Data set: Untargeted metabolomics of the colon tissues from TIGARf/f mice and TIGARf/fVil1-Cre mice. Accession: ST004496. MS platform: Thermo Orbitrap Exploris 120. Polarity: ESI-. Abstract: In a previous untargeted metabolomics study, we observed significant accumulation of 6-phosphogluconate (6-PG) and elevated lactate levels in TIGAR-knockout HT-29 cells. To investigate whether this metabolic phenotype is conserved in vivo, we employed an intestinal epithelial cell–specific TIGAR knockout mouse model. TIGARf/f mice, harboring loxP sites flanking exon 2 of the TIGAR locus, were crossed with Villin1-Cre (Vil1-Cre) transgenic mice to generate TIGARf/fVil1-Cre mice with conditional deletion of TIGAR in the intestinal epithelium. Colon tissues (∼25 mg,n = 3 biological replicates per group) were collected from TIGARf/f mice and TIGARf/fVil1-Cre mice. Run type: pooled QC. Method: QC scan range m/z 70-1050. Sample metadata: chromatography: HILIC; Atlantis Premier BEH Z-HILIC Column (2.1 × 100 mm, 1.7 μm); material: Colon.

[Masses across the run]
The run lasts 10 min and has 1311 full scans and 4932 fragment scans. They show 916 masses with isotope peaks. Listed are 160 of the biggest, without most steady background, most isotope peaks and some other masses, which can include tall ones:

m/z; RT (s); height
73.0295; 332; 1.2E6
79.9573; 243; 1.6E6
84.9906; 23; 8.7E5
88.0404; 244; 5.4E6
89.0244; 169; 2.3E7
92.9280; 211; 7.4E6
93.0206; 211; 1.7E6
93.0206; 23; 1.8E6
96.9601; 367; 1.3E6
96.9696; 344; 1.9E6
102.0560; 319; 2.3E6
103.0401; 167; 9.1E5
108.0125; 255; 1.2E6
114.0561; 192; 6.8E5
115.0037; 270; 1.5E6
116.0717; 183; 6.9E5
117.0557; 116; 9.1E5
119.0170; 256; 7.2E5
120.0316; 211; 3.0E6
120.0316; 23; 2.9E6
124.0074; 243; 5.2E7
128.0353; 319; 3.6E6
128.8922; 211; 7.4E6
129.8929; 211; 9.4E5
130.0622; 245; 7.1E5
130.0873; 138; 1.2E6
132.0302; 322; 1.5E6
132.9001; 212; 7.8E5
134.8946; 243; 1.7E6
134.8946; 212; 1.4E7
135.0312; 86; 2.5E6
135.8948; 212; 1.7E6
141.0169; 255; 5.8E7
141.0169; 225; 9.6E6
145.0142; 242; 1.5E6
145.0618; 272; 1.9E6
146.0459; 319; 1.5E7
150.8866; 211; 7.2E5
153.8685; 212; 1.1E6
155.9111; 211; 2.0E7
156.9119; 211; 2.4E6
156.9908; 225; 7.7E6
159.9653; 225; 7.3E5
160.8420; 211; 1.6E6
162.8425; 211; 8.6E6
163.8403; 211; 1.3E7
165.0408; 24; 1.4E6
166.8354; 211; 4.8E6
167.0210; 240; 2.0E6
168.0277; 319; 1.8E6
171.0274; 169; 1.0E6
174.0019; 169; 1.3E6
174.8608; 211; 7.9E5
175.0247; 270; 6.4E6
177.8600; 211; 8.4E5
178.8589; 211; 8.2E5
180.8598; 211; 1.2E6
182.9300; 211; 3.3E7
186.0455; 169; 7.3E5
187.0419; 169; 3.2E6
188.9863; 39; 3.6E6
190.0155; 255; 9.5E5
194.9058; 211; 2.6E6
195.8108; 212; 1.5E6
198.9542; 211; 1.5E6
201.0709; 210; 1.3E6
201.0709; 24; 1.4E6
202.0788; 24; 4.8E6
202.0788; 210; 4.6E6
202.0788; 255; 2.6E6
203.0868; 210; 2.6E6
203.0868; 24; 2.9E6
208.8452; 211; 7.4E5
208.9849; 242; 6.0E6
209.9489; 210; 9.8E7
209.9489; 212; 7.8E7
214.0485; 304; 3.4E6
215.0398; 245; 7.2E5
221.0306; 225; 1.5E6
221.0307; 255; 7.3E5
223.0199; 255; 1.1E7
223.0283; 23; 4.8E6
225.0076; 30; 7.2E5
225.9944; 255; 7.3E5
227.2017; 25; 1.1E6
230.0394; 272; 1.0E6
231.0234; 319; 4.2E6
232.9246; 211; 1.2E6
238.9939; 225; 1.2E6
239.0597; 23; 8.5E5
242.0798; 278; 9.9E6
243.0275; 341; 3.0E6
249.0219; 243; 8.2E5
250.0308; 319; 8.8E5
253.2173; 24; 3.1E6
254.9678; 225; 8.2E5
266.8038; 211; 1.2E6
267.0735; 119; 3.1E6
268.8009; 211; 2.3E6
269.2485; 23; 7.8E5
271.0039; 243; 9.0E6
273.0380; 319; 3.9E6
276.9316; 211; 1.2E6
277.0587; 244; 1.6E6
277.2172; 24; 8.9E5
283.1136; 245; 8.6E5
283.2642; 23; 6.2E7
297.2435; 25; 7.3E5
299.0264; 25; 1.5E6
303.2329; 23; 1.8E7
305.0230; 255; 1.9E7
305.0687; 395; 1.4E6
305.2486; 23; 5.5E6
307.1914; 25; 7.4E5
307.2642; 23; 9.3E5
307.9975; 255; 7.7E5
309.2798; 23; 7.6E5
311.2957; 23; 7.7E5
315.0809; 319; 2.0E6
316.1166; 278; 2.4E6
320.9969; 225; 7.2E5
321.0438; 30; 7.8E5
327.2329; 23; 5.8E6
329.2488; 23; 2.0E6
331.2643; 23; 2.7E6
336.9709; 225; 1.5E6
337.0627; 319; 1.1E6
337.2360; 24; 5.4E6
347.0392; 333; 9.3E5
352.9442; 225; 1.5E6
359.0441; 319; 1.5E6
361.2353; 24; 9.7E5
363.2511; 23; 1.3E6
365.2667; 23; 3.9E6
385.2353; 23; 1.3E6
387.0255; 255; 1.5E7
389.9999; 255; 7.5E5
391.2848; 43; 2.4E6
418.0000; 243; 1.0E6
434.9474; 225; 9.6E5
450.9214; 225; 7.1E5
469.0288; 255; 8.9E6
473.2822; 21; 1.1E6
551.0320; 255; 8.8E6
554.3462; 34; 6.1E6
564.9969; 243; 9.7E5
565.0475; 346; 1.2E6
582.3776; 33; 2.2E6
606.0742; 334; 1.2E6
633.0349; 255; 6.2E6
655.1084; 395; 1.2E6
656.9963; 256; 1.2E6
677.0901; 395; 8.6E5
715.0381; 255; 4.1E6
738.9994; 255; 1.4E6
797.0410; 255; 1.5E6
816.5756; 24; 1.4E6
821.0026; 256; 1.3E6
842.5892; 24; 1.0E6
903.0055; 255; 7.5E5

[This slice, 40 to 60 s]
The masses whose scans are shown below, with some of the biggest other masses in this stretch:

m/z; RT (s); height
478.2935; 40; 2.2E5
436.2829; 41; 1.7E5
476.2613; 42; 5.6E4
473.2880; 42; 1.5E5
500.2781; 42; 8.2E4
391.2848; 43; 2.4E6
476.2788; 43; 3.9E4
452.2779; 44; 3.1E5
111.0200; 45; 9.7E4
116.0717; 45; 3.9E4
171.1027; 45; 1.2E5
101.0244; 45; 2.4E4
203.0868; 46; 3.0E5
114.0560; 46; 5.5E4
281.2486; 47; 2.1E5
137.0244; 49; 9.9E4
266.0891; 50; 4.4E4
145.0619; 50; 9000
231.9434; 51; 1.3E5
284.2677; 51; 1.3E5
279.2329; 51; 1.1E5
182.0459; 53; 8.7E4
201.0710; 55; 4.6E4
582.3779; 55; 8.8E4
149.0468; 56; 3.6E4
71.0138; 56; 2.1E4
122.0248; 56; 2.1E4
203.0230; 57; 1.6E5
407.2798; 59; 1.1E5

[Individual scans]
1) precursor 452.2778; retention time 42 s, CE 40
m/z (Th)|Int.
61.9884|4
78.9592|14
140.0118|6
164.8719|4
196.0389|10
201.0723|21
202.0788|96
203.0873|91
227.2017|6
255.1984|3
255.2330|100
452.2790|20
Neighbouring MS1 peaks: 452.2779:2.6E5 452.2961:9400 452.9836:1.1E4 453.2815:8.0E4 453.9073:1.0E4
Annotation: [M-H]- of LPE 16:0, C21H44NO7P (rule-based lipid annotation).
Annotated peaks:
- m/z 452.2790 precursor
- m/z 255.2330 C16H31O2- (loss of C5H12NO5P)
- m/z 227.2017 C14H27O2-
- m/z 196.0389 C5H11NO5P-
- m/z 140.0118 C2H7NO4P-
- m/z 78.9592 O3P-

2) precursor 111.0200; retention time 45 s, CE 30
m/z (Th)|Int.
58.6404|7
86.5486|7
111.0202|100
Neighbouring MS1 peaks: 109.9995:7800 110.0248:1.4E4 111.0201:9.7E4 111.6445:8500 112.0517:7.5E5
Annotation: The ion is C4H3N2O2-. A better scan would help confirm this.

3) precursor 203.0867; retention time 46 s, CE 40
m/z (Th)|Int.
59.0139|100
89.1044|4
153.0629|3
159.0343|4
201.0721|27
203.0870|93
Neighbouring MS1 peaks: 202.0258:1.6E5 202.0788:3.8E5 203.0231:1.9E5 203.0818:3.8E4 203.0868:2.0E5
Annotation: The ion is C16H11-. May be an in-source fragment. The spectrum may be mixed.

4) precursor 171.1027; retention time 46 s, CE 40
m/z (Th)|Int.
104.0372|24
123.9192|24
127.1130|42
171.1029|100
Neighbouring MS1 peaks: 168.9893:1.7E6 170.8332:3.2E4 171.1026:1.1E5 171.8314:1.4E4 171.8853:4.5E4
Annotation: Likely formula C9H16O3 ([M-H]-, ion C9H15O3-).

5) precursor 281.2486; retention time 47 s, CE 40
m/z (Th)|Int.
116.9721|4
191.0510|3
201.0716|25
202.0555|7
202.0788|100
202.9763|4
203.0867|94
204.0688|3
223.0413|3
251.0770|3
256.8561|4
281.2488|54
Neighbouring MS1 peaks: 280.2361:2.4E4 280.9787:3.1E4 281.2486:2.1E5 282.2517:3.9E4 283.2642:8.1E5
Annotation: The ion is C18H33O2-. May be an in-source fragment. Much of the strong signal is not assigned to this ion.

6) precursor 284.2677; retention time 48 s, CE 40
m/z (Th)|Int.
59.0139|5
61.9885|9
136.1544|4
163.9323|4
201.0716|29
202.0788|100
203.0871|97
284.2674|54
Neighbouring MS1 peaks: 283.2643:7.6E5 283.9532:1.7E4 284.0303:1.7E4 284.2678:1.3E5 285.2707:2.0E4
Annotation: The ion is C18H35O2-. The selected precursor is its M+1 isotope peak.

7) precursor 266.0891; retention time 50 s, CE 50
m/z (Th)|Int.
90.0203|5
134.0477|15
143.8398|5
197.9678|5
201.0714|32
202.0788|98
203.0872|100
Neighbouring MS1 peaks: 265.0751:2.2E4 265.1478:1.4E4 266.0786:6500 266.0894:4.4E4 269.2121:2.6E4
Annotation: Ion formula probably C10H12N5O4-. Much of the strong signal is not assigned to this ion.

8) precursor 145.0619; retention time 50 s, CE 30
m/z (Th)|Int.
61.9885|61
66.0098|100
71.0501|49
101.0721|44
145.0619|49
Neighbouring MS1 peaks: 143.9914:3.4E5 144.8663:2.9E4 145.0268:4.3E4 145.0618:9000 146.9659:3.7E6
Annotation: The ion is C5H9N2O3-. Confidence 0.99. The spectrum may be mixed.
Annotated peaks:
- m/z 145.0619 precursor
- m/z 101.0721 C4H9N2O- (loss of CO2)
- m/z 71.0501 C4H7O- (loss of CH2N2O2)

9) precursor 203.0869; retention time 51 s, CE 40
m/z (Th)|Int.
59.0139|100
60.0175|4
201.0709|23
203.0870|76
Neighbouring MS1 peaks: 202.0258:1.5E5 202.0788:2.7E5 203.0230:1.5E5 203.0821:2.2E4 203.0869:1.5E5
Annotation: The ion is C16H11-. May be an in-source fragment. The spectrum may be mixed.

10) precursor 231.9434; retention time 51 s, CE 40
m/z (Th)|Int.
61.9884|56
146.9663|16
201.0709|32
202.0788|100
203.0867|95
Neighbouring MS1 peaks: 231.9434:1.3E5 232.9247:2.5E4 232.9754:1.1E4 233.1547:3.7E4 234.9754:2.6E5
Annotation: Likely salt cluster ion: N3O9Na2-. A better scan would help confirm this. Confidence 0.95.

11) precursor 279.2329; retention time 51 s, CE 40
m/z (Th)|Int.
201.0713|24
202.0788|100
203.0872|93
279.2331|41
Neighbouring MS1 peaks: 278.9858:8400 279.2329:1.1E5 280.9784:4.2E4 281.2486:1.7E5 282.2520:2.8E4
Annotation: Ion formula probably C18H31O2-. Much of the strong signal is not assigned to this ion.

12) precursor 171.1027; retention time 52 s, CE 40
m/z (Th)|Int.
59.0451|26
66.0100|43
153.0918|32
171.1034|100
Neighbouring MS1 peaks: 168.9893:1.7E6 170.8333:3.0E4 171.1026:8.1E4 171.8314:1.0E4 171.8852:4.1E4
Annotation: Likely formula C9H16O3 ([M-H]-, ion C9H15O3-).

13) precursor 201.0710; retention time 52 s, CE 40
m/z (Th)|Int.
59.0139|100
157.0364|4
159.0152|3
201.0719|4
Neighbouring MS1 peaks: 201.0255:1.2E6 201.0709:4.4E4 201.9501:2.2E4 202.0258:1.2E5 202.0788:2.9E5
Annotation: Ion formula probably C16H9-. May be an in-source fragment. Much of the strong signal is not assigned to this ion. The spectrum may be mixed.

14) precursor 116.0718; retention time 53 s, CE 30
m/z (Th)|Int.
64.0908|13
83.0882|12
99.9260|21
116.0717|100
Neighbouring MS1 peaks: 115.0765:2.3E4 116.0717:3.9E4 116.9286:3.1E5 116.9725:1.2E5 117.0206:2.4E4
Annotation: Ion formula probably C5H10NO2-.

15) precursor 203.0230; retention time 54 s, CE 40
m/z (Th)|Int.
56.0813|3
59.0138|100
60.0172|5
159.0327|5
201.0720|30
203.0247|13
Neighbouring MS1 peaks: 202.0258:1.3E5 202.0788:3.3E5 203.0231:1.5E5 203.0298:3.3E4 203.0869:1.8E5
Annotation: Low-mass fragments fit 59.0138 C2H3O2-. Tentative formulas, best first: C4H11O7S- 0.11. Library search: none. The spectrum may be mixed.

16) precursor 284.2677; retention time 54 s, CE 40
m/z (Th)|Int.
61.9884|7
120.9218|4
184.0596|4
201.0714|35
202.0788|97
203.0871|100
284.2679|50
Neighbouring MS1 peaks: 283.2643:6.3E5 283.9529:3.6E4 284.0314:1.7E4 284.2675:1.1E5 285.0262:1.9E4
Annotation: The ion is C18H35O2-. The selected precursor is its M+1 isotope peak.

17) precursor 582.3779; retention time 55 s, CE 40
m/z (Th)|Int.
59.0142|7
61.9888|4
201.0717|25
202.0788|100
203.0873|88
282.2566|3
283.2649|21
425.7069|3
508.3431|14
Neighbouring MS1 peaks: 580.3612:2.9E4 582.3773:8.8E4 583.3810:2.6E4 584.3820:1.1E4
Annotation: Likely formula C26H54NO7P ([M+CH3COO]-, ion C28H57NO9P-). Confidence 0.90. Class: Glycerophospholipids.
Annotated peaks:
- m/z 283.2649 C18H35O2-
- m/z 59.0142 C2H3O2-

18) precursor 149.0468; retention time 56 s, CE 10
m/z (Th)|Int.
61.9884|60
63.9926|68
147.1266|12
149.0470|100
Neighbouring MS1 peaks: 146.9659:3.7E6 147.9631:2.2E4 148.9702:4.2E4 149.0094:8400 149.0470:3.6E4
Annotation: Ion formula probably C6H5N4O-. Much of the strong signal is not assigned to this ion. The spectrum may be mixed.

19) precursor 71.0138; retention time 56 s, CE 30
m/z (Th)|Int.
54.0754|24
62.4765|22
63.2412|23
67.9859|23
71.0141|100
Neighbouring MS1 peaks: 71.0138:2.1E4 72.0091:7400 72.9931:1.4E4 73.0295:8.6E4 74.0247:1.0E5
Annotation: The ion is C3H3O2-. May be an in-source fragment.

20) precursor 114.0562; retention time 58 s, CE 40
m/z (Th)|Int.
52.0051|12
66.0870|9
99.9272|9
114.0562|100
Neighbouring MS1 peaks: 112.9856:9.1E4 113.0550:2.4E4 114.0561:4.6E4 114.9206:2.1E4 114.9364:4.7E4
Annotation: Ion formula probably C5H8NO2-.

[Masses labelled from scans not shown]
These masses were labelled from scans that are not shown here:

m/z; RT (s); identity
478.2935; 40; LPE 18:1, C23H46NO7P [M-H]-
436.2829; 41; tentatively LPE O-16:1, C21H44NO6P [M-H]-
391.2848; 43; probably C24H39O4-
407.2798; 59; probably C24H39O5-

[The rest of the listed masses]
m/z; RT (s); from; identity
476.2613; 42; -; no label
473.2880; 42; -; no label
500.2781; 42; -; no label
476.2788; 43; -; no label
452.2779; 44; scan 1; LPE 16:0, C21H44NO7P [M-H]-
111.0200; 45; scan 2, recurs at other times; probably C4H3N2O2- (perhaps background, or a peak's tail)
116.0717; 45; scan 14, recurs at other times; tentatively C5H10NO2- (perhaps background, or a peak's tail)
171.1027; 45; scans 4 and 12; probably C9H16O3 [M-H]-
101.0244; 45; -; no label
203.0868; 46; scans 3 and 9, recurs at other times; probably C16H11- (the spectrum may be mixed) (perhaps background, or a peak's tail)
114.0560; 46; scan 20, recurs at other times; tentatively C5H8NO2- (perhaps background, or a peak's tail)
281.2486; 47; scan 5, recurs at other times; probably C18H33O2- (the spectrum may be mixed) (perhaps background, or a peak's tail)
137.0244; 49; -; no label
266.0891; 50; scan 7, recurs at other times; tentatively C10H12N5O4- (the spectrum may be mixed) (perhaps background, or a peak's tail)
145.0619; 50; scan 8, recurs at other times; C5H9N2O3- (the spectrum may be mixed) (perhaps background, or a peak's tail)
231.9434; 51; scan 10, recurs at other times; probably a salt cluster ion (perhaps background, or a peak's tail)
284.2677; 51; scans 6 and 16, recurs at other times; perhaps an isotope peak of C18H35O2- (perhaps background, or a peak's tail)
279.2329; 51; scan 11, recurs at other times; tentatively C18H31O2- (the spectrum may be mixed) (perhaps background, or a peak's tail)
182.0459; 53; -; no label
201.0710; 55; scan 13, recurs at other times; tentatively C16H9- (the spectrum may be mixed) (perhaps background, or a peak's tail)
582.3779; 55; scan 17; probably C26H54NO7P [M+CH3COO]-
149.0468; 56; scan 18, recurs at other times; tentatively C6H5N4O- (the spectrum may be mixed) (perhaps background, or a peak's tail)
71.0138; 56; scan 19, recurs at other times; probably C3H3O2- (perhaps background, or a peak's tail)
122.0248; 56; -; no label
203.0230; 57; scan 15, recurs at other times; no label (perhaps background, or a peak's tail)